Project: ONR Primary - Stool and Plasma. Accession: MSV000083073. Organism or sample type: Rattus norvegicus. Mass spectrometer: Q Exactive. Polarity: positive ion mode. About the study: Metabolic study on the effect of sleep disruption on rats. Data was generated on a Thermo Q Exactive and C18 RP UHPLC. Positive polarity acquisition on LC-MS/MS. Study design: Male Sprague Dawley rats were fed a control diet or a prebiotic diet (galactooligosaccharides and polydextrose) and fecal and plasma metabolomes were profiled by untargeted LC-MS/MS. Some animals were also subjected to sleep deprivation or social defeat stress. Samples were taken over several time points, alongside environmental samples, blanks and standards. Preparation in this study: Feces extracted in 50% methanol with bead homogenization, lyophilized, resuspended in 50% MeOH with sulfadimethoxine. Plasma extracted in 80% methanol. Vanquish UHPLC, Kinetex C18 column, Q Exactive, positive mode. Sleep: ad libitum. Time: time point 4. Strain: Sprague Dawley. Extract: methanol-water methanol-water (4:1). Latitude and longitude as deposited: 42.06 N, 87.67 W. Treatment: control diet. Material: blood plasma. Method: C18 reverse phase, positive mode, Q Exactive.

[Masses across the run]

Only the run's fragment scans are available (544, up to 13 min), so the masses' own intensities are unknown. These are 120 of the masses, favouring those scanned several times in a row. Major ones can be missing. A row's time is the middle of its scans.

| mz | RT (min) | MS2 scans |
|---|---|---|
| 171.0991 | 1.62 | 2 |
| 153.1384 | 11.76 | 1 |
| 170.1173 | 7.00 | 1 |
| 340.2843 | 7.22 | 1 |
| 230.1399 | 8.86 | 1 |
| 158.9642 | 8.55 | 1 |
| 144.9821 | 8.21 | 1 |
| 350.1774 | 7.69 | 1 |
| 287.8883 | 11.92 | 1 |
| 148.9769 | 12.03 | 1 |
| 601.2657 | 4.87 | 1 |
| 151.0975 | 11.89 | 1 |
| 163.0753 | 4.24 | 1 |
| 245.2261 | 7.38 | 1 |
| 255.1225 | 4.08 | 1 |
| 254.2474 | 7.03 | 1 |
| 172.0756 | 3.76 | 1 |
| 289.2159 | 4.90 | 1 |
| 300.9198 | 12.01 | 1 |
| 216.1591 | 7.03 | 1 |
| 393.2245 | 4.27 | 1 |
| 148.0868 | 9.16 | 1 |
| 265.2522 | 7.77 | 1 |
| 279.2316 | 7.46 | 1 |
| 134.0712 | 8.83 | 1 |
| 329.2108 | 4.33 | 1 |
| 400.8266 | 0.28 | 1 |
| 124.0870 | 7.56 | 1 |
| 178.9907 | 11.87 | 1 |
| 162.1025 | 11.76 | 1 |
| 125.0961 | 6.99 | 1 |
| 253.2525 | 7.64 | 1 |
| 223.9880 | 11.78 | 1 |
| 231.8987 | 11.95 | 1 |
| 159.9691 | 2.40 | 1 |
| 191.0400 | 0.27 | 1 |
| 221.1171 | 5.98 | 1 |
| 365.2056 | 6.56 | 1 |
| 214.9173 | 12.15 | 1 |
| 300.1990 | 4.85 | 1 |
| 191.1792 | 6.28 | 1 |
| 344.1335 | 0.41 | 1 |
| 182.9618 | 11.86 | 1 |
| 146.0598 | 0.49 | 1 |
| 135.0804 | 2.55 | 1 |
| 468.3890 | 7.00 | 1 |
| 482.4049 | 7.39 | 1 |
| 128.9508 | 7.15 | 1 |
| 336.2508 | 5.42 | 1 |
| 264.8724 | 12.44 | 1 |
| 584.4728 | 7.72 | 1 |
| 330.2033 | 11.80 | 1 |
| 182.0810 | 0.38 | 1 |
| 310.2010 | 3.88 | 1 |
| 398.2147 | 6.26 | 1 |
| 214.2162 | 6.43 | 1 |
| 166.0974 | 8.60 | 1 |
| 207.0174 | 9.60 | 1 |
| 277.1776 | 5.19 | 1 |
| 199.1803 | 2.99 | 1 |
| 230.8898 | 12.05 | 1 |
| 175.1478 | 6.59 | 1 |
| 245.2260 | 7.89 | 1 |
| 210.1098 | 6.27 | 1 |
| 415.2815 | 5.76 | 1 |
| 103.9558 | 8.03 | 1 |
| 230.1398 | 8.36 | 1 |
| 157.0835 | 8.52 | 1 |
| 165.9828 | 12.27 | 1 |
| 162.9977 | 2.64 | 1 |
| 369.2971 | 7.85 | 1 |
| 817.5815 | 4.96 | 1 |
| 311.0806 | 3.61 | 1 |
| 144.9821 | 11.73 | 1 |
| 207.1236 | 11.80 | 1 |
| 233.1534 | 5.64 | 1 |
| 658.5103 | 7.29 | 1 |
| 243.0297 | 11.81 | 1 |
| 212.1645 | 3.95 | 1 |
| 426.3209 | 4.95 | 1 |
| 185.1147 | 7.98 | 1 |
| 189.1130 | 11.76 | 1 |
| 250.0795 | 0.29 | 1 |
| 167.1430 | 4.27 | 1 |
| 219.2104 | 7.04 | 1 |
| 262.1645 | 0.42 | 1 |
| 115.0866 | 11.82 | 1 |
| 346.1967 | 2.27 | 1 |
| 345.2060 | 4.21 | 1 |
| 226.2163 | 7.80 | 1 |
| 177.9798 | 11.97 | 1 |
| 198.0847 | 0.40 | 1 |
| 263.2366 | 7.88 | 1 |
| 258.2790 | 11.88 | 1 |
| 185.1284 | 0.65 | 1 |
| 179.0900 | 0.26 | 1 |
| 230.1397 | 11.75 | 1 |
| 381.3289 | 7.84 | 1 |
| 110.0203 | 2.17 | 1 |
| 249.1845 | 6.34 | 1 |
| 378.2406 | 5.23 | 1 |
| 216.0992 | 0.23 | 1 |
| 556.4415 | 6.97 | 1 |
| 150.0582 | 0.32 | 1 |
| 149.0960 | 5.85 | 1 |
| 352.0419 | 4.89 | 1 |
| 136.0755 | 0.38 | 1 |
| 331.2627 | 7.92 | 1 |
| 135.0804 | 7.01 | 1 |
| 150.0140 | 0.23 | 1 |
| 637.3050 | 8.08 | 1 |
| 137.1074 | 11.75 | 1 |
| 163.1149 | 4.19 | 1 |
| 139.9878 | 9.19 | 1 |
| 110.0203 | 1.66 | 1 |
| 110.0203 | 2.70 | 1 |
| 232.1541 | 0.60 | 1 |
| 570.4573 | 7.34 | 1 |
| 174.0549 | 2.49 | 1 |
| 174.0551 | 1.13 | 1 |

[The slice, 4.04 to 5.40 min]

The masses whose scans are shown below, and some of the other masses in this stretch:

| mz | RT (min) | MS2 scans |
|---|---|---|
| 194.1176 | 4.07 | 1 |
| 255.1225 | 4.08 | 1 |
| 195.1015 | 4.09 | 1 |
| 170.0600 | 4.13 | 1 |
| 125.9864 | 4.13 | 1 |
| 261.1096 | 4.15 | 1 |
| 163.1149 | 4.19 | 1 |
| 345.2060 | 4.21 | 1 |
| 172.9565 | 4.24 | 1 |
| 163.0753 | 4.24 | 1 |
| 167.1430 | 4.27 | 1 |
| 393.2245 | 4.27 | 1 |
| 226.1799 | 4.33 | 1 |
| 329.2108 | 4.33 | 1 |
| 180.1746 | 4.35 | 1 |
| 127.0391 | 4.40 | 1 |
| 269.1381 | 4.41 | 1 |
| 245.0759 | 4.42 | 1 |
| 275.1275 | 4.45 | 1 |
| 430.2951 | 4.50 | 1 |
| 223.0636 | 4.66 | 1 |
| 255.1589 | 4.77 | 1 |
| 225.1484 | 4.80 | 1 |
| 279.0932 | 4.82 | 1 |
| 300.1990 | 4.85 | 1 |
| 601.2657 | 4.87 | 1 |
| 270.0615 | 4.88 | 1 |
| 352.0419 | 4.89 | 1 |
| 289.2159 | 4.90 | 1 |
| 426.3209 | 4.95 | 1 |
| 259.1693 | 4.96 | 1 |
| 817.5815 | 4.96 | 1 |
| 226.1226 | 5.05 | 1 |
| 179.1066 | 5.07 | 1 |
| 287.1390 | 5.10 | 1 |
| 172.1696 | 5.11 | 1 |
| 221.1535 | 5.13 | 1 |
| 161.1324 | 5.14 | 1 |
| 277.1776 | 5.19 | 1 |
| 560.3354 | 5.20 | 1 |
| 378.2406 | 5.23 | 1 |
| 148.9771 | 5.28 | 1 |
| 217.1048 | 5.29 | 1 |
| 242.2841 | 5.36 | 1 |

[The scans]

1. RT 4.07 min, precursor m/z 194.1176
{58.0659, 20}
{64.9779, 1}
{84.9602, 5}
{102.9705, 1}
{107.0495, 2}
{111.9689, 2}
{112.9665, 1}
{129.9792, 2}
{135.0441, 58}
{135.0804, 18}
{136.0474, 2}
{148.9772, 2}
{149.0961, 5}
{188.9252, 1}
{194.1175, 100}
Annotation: [M]+ of C11H16NO2; best candidate, uncertain: (4-carboxyphenyl)methyl-trimethylazanium, C[N+](C)(C)Cc1ccc(C(=O)O)cc1. Estimated probability 0.55.
Candidates for C11H16NO2 [M]+, with the chance of each: 55% (4-carboxyphenyl)methyl-trimethylazanium, C[N+](C)(C)Cc1ccc(C(=O)O)cc1 | 6% (3-carboxyphenyl)methyl-trimethylazanium, C[N+](C)(C)Cc1cccc(C(=O)O)c1 | 39% other
Annotated peaks: 58.0659 C3H8N+ | 107.0495 C7H7O+ loss of C4H9NO | 135.0441 C8H7O2+ loss of C3H9N | 135.0804 C9H11O+ loss of C2H5NO | 149.0961 C10H13O+ loss of CH3NO | 194.1175 C11H16NO2+ (precursor)

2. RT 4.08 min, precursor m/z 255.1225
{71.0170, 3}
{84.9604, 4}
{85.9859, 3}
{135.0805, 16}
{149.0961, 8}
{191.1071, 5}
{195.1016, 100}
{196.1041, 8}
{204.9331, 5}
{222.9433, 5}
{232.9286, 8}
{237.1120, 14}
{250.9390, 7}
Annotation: Ion C13H19O5+, likely [M+H]+ of C13H18O5; structure open. Estimated probability 0.96.
Candidates for C13H18O5 [M+H]+, with the chance of each: 49% 3,4-dimethyl-5-carboxyethyl-2-furanbutanoic acid, Cc1c(CCCC(=O)O)oc(CCC(=O)O)c1C | 11% 4-methyl-5-carboxyethyl-2-furanpentanoic acid, Cc1cc(CCCCC(=O)O)oc1CCC(=O)O | 40% other
Annotated peaks: 135.0805 C9H11O+ | 149.0961 C10H13O+ | 191.1071 C12H15O2+ loss of CH2O2 + H2O | 195.1016 C11H15O3+ loss of C2H4O2 | 237.1120 C13H17O4+ loss of H2O

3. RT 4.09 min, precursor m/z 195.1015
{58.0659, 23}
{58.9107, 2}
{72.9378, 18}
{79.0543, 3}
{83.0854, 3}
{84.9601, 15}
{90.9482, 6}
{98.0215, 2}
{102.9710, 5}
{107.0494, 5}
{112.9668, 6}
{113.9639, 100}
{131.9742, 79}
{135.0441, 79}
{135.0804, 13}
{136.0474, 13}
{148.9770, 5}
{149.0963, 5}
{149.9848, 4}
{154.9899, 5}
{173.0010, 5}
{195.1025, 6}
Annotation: Ion C11H15O3+, likely [M+H]+ of C11H14O3; structure open. Much of the strong signal is not assigned to this ion.

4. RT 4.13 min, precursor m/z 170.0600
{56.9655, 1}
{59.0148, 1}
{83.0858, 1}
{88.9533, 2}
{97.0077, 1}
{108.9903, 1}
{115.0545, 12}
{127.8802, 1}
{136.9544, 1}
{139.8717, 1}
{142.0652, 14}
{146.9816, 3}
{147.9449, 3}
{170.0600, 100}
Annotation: The ion is C11H8NO+. Estimated probability 0.98.
Candidates for C11H9NO2 [M+H-H2O]+, with the chance of each: 37% Indoleacrylic acid, O=C(O)C=Cc1c[nH]c2ccccc12 | 9% 3-amino-2-naphthoic acid, Nc1cc2ccccc2cc1C(=O)O | 54% other
Annotated peaks: 115.0545 C9H7+ loss of C2HNO | 142.0652 C10H8N+ loss of CO | 170.0600 C11H8NO+ (precursor)

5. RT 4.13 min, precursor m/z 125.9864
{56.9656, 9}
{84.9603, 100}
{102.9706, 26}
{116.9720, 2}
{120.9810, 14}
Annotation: Probably not a sample metabolite as such: calcium adduct ion, CaC3H4NO2+. Estimated probability 0.65.

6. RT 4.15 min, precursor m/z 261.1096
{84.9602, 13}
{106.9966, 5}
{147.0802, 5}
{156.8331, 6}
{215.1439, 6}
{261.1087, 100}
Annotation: Tentative composition C13H18NaO4+. This ion alone may not settle the call.

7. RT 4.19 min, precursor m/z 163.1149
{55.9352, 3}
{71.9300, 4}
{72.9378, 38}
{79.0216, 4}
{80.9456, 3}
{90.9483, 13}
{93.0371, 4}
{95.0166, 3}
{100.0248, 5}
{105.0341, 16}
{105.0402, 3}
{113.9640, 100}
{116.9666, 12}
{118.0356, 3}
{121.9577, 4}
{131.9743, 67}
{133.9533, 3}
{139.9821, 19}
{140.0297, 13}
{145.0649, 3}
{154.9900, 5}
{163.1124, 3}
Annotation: Tentative composition C8H19OS+. This spectrum alone may not be enough to confirm it. Much of the strong signal is not assigned to this ion.

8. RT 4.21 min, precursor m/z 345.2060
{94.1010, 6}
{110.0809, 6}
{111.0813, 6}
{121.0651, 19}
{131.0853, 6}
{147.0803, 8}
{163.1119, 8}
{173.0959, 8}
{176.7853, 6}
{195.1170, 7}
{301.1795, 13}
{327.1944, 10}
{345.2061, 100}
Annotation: Ion C21H29O4+, likely [M+H]+ of C21H28O4; structure open. Estimated probability 0.70. Class: Steroids and steroid derivatives.
Candidates for C21H28O4 [M+H]+, with the chance of each: 16% CC(=O)C1CC(O)C2C3CCC4=CC(=O)CCC4(C)C3C(=O)CC12C | 15% 21-hydroxypregn-4-ene-3,11,20-trione, CC12CCC(=O)C=C1CCC1C2C(=O)CC2(C)C(C(=O)CO)CCC12 | 7% CC(=O)C1(O)CCC2C3CC=C4CC(=O)CCC4(C)C3C(=O)CC21C (in silico) | 6% Anecortave, CC12CCC(=O)C=C1CCC1C2=CCC2(C)C1CCC2(O)C(=O)CO | 56% other
Annotated peaks: 111.0813 C7H11O+ | 121.0651 C8H9O+ | 131.0853 C10H11+ | 147.0803 C10H11O+ | 163.1119 C11H15O+ | 173.0959 C12H13O+ | 195.1170 C15H15+ | 301.1795 C19H25O3+ loss of C2H4O | 345.2061 C21H29O4+ (precursor)

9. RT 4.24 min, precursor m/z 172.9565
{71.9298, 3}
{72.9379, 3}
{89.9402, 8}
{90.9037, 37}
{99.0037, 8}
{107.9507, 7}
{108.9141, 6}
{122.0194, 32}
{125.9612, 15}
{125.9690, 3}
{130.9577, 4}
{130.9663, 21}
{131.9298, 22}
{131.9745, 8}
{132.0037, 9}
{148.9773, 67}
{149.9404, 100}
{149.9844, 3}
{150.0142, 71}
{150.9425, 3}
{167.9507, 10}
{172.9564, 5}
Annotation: Likely inorganic or metal-containing ion. Estimated probability 0.80.

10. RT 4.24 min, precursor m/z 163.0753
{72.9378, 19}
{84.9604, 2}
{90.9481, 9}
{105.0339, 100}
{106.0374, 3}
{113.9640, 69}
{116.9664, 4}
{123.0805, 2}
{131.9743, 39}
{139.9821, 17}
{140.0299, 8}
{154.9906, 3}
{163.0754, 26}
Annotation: The ion is C10H11O2+. Much of the strong signal is not assigned to this ion.

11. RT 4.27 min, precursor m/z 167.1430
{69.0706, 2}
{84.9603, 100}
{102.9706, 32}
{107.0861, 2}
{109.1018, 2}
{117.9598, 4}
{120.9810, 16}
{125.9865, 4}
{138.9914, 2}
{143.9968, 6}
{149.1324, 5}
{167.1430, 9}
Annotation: The ion is C11H19O+. A better scan would help confirm this. Much of the strong signal is not assigned to this ion.

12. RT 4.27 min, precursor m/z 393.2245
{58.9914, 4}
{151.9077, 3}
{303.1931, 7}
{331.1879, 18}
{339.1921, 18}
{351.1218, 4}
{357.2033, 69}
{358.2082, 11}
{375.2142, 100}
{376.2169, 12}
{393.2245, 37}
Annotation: [M+Na]+ of C20H34O6; best candidate, uncertain: TXB2, CCCCCC(O)C=CC1OC(O)CC(O)C1CC=CCCCC(=O)O. Estimated probability 0.53. Class: Fatty Acyls.
Candidates for C20H34O6 [M+Na]+, with the chance of each: 53% TXB2, CCCCCC(O)C=CC1OC(O)CC(O)C1CC=CCCCC(=O)O | 8% 6-keto-PGF1a, CCCCCC(O)C=CC1C(O)CC(O)C1CC(=O)CCCCC(=O)O | 39% other
Annotated peaks: 303.1931 C17H28NaO3+ loss of C3H6O3 | 331.1879 C18H28NaO4+ loss of C2H6O2 | 375.2142 C20H32NaO5+ loss of H2O | 393.2245 C20H34NaO6+ (precursor)

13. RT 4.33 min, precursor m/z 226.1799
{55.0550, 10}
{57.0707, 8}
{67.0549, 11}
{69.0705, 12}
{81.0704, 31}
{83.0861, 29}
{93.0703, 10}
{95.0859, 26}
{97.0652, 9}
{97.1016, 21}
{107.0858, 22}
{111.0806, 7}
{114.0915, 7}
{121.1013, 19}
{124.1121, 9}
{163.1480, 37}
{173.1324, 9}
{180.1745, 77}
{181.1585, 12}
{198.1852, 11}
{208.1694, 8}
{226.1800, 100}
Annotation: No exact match. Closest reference: FA 13:1;O2 ([M+H-H2O]+ 227.1642), shifted by -0.9840 (+HN -O). Ion formula C13H24NO2+. Likely change: O replaced by NH (such as acid to amide). The scaffold is a hypothesis.
Annotated peaks: 55.0550 C4H7+ | 57.0707 C4H9+ | 67.0549 C5H7+ | 69.0705 C5H9+ | 81.0704 C6H9+ | 83.0861 C6H11+ | 93.0703 C7H9+ | 95.0859 C7H11+ | 97.0652 C6H9O+ | 97.1016 C7H13+ | 107.0858 C8H11+ | 111.0806 C7H11O+ | 114.0915 C6H12NO+ | 121.1013 C9H13+ | 124.1121 C8H14N+ | 163.1480 C12H19+ loss of CH5NO2 | 180.1745 C12H22N+ loss of CH2O2 | 181.1585 C12H21O+ loss of CH3NO | 226.1800 C13H24NO2+ (precursor)

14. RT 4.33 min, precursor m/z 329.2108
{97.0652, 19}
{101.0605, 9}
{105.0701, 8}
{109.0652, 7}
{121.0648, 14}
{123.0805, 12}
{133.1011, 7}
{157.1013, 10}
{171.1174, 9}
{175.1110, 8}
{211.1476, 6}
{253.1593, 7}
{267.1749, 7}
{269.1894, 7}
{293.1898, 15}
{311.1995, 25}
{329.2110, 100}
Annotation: Ion C21H29O3+, likely [M+H]+ of C21H28O3; structure open. Estimated probability 0.81.
Candidates for C21H28O3 [M+H]+, with the chance of each: 13% CC(=O)C1CC=C2C3CC=C4CC(=O)CCC4(C)C3CC(O)C21C | 5% CC(=O)C1=CCC2C3CCC4=CC(=O)CCC4(C)C3C(O)CC12C (in silico) | 4% CC(=O)C1=CCC2(O)C3CCC4=CC(=O)CCC4(C)C3CCC12C | 3% 11beta,12beta-Epoxypregn-4-ene-3,20-dione, CC(=O)C1CCC2C3CCC4=CC(=O)CCC4(C)C3C3OC3C12C | 75% other
Annotated peaks: 97.0652 C6H9O+ | 101.0605 C5H9O2+ | 105.0701 C8H9+ | 109.0652 C7H9O+ | 121.0648 C8H9O+ | 123.0805 C8H11O+ | 133.1011 C10H13+ | 157.1013 C12H13+ | 171.1174 C13H15+ | 175.1110 C12H15O+ | 211.1476 C16H19+ | 253.1593 C18H21O+ loss of C3H8O2 | 267.1749 C19H23O+ loss of C2H6O2 | 269.1894 C19H25O+ loss of C2H4O2 | 293.1898 C21H25O+ loss of 2 H2O | 329.2110 C21H29O3+ (precursor)

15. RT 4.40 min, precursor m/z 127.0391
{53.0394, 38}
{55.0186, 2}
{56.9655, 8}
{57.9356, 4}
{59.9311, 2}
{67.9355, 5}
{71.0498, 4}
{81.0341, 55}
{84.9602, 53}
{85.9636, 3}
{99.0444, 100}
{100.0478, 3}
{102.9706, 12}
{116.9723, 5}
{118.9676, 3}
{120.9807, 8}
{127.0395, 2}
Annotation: The ion is C6H7O3+. Estimated probability 1.00.
Annotated peaks: 53.0394 C4H5+ loss of C2H2O3 | 81.0341 C5H5O+ loss of CH2O2 | 99.0444 C5H7O2+ loss of CO | 127.0395 C6H7O3+ (precursor)

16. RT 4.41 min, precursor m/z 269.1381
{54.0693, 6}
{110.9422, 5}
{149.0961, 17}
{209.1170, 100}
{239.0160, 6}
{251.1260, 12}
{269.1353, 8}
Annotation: Ion C14H21O5+, likely [M+H]+ of C14H20O5; structure open. Estimated probability 0.93.
Candidates for C14H20O5 [M+H]+, with the chance of each: 45% 3,4-dimethyl-5-carboxyethyl-2-furanpentanoic acid, Cc1c(CCCCC(=O)O)oc(CCC(=O)O)c1C | 21% CCCCCc1oc(CCC(=O)O)c(C(=O)O)c1C | 4% 2-[3-(carboxymethyl)-5-hydroxy-1-adamantyl]acetic acid, O=C(O)CC12CC3CC(O)(C1)CC(CC(=O)O)(C3)C2 | 3% CC1CCC2CC(=O)OC3OC4(C)CCC1C23OO4 | 27% other
Annotated peaks: 149.0961 C10H13O+ | 209.1170 C12H17O3+ loss of C2H4O2

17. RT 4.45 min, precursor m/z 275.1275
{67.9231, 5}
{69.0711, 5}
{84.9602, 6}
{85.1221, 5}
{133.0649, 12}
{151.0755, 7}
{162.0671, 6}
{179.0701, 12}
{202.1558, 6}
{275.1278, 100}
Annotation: The ion is C16H19O4+. Estimated probability 0.99.
Annotated peaks: 133.0649 C9H9O+ | 151.0755 C9H11O2+ | 162.0671 C10H10O2+• | 179.0701 C10H11O3+ loss of C6H8O | 275.1278 C16H19O4+ (precursor)

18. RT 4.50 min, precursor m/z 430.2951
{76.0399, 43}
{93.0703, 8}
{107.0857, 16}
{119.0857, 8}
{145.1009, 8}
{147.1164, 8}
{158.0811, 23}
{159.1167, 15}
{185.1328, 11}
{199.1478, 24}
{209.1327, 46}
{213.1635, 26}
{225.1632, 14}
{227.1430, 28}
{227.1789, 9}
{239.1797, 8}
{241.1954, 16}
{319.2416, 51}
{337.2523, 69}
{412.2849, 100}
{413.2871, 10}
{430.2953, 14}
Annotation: The ion is C26H40NO4+. Estimated probability 1.00. Class: Steroids and steroid derivatives.
Annotated peaks: 76.0399 C2H6NO2+ | 93.0703 C7H9+ | 107.0857 C8H11+ | 119.0857 C9H11+ | 145.1009 C11H13+ | 147.1164 C11H15+ | 158.0811 C7H12NO3+ | 159.1167 C12H15+ | 185.1328 C14H17+ | 199.1478 C15H19+ | 209.1327 C16H17+ | 213.1635 C16H21+ | 225.1632 C17H21+ | 227.1430 C16H19O+ | 227.1789 C17H23+ | 239.1797 C18H23+ | 241.1954 C18H25+ | 319.2416 C24H31+ | 337.2523 C24H33O+ loss of C2H7NO3 | 412.2849 C26H38NO3+ loss of H2O | 430.2953 C26H40NO4+ (precursor)

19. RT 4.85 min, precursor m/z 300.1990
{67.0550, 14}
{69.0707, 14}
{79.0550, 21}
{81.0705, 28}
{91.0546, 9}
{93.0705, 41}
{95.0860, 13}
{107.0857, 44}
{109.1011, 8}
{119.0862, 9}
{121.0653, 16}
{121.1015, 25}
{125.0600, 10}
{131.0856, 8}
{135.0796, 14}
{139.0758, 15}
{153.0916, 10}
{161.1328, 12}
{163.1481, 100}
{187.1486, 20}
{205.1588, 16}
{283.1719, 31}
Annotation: The ion is C16H30NO2S+. Estimated probability 0.93.
Annotated peaks: 67.0550 C5H7+ | 69.0707 C5H9+ | 79.0550 C6H7+ | 81.0705 C6H9+ | 91.0546 C7H7+ | 93.0705 C7H9+ | 95.0860 C7H11+ | 107.0857 C8H11+ | 109.1011 C8H13+ | 119.0862 C9H11+ | 121.0653 C8H9O+ | 121.1015 C9H13+ | 125.0600 C7H9O2+ | 131.0856 C10H11+ | 135.0796 C9H11O+ | 139.0758 C8H11O2+ | 153.0916 C9H13O2+ | 161.1328 C12H17+ | 163.1481 C12H19+ | 187.1486 C14H19+ | 205.1588 C14H21O+ | 283.1719 C16H27O2S+ loss of NH3

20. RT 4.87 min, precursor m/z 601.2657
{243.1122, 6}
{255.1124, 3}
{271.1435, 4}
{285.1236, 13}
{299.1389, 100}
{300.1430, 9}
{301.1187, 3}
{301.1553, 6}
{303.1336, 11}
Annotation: The ion is C33H37N4O7+. Estimated probability 0.95. Class: Tetrapyrroles and derivatives.
Annotated peaks: 243.1122 C14H15N2O2+ | 271.1435 C16H19N2O2+ | 285.1236 C16H17N2O3+ | 299.1389 C17H19N2O3+ | 301.1553 C17H21N2O3+ | 303.1336 C16H19N2O4+

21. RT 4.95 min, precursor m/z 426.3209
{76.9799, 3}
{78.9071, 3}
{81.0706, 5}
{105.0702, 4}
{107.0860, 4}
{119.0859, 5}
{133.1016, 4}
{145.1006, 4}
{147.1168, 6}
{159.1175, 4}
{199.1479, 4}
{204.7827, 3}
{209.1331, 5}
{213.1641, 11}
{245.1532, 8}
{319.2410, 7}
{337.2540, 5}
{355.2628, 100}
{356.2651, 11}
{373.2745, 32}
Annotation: [M+NH4]+ of C24H40O5. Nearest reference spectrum cholic acid, CC(CCC(=O)O)C1CCC2C3C(O)CC4CC(O)CCC4(C)C3CC(O)C12C; the fit is partial, so an isomer is as likely. Compound class: Lipids and lipid-like molecules / Steroids and steroid derivatives.
Annotated peaks: 81.0706 C6H9+ | 105.0702 C8H9+ | 107.0860 C8H11+ | 145.1006 C11H13+ | 147.1168 C11H15+ | 159.1175 C12H15+ | 199.1479 C15H19+ | 209.1331 C16H17+ | 213.1641 C16H21+ | 355.2628 C24H35O2+ | 373.2745 C24H37O3+ loss of 2 H2O + NH3

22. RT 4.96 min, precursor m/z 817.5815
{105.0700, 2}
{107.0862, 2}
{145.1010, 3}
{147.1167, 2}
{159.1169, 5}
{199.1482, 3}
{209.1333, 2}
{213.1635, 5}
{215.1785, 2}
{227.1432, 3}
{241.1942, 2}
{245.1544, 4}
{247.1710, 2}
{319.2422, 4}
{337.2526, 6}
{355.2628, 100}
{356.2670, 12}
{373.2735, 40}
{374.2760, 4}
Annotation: Appears at about the same time as scan 21, and together they fit one molecule, C24H40O5, as [M+NH4]+ there and [2M+H]+ here. The ion is then C48H81O10+.
Annotated peaks: 159.1169 C12H15+ | 213.1635 C16H21+ | 319.2422 C24H31+ | 337.2526 C24H33O+ | 355.2628 C24H35O2+ | 373.2735 C24H37O3+

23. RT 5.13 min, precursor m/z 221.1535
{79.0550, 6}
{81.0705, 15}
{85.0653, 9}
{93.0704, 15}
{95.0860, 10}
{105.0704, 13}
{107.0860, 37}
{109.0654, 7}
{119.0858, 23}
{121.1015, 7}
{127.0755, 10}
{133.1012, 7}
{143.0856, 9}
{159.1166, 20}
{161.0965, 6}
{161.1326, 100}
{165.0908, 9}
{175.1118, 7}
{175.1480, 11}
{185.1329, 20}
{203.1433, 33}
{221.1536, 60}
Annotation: The ion is C14H21O2+. Estimated probability 1.00.
Annotated peaks: 79.0550 C6H7+ | 81.0705 C6H9+ | 85.0653 C5H9O+ | 93.0704 C7H9+ | 95.0860 C7H11+ | 105.0704 C8H9+ | 107.0860 C8H11+ | 109.0654 C7H9O+ | 119.0858 C9H11+ | 121.1015 C9H13+ | 127.0755 C7H11O2+ loss of C7H10 | 133.1012 C10H13+ loss of C4H8O2 | 143.0856 C11H11+ | 159.1166 C12H15+ loss of C2H6O2 | 161.0965 C11H13O+ loss of C3H8O | 161.1326 C12H17+ loss of C2H4O2 | 165.0908 C10H13O2+ loss of C4H8 | 175.1118 C12H15O+ loss of C2H6O | 175.1480 C13H19+ loss of CH2O2 | 185.1329 C14H17+ loss of 2 H2O | 203.1433 C14H19O+ loss of H2O | 221.1536 C14H21O2+ (precursor)

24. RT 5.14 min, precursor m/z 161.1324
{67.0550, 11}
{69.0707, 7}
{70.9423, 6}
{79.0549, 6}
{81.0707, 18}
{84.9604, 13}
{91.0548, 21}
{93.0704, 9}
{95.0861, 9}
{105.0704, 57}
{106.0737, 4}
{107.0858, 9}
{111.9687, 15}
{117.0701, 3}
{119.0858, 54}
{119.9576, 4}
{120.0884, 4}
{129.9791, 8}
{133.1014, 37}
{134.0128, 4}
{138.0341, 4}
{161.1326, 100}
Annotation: The ion is C12H17+. Estimated probability 0.99.
Annotated peaks: 67.0550 C5H7+ loss of C7H10 | 69.0707 C5H9+ loss of C7H8 | 79.0549 C6H7+ loss of C6H10 | 81.0707 C6H9+ loss of C6H8 | 91.0548 C7H7+ loss of C5H10 | 93.0704 C7H9+ loss of C5H8 | 95.0861 C7H11+ loss of C5H6 | 105.0704 C8H9+ loss of C4H8 | 107.0858 C8H11+ loss of C4H6 | 117.0701 C9H9+ loss of C3H8 | 119.0858 C9H11+ loss of C3H6 | 133.1014 C10H13+ loss of C2H4 | 161.1326 C12H17+ (precursor)

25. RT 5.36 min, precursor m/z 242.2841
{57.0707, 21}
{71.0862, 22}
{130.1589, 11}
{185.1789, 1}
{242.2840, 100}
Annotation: The ion is C16H36N+. Estimated probability 1.00. Class: Organonitrogen compounds.
Annotated peaks: 57.0707 C4H9+ | 71.0862 C5H11+ | 130.1589 C8H20N+ | 242.2840 C16H36N+ (precursor)

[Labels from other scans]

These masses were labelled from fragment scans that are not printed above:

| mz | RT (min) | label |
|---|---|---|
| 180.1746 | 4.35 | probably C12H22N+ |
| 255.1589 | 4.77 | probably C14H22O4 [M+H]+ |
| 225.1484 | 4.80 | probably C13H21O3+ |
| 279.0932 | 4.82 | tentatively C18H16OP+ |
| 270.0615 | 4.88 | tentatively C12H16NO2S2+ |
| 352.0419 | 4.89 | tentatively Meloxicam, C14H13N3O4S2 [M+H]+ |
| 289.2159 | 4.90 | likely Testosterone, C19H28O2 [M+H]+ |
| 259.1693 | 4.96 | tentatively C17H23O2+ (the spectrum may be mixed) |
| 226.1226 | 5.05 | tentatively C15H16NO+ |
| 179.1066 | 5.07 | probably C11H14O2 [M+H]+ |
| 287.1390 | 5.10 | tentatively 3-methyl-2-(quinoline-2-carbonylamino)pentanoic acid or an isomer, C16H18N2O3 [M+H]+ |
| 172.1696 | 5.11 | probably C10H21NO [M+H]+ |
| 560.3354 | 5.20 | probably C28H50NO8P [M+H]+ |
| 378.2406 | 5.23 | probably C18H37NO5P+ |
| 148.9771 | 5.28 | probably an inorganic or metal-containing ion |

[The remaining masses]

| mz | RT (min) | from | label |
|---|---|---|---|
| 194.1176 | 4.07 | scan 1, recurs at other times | tentatively (4-carboxyphenyl)methyl-trimethylazanium, C11H16NO2 [M]+, usually a lab contaminant (perhaps background, or a peak's tail) |
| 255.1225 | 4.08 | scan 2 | probably C13H18O5 [M+H]+ |
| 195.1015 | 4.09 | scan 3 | probably C11H14O3 [M+H]+ (the spectrum may be mixed) |
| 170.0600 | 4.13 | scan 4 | C11H8NO+ |
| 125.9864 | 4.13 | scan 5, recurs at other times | probably a calcium adduct ion (perhaps background, or a peak's tail) |
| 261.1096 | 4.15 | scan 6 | tentatively C13H18NaO4+ |
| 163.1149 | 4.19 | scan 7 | tentatively C8H19OS+ (the spectrum may be mixed) |
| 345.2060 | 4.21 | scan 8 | probably C21H28O4 [M+H]+ |
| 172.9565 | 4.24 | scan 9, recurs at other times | probably an inorganic or metal-containing ion (perhaps background, or a peak's tail) |
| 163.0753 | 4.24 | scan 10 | probably C10H11O2+ (the spectrum may be mixed) |
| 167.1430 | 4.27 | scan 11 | probably C11H19O+ (the spectrum may be mixed) |
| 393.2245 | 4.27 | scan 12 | tentatively TXB2, C20H34O6 [M+Na]+ |
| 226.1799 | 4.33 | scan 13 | C13H24NO2+ |
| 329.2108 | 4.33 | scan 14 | probably C21H28O3 [M+H]+ |
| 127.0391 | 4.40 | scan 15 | C6H7O3+ |
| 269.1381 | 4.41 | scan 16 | probably C14H20O5 [M+H]+ |
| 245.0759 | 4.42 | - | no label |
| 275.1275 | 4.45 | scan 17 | C16H19O4+ |
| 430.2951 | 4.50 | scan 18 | C26H40NO4+ |
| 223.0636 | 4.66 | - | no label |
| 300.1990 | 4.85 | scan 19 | C16H30NO2S+ |
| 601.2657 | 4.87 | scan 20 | C33H37N4O7+ |
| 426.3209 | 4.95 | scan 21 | tentatively cholic acid or an isomer, C24H40O5 [M+NH4]+ |
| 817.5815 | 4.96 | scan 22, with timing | probably [2M+H]+ of the molecule that gives 426.3209 (tentatively cholic acid or an isomer) |
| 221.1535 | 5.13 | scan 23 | C14H21O2+ |
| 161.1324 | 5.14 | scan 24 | C12H17+ |
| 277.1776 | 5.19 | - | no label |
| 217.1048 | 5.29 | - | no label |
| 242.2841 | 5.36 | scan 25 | C16H36N+ |

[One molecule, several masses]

- At 4.95 min, 2 masses probably come from one molecule, tentatively cholic acid or an isomer (C24H40O5): 426.3209 [M+NH4]+ and 817.5815 [2M+H]+.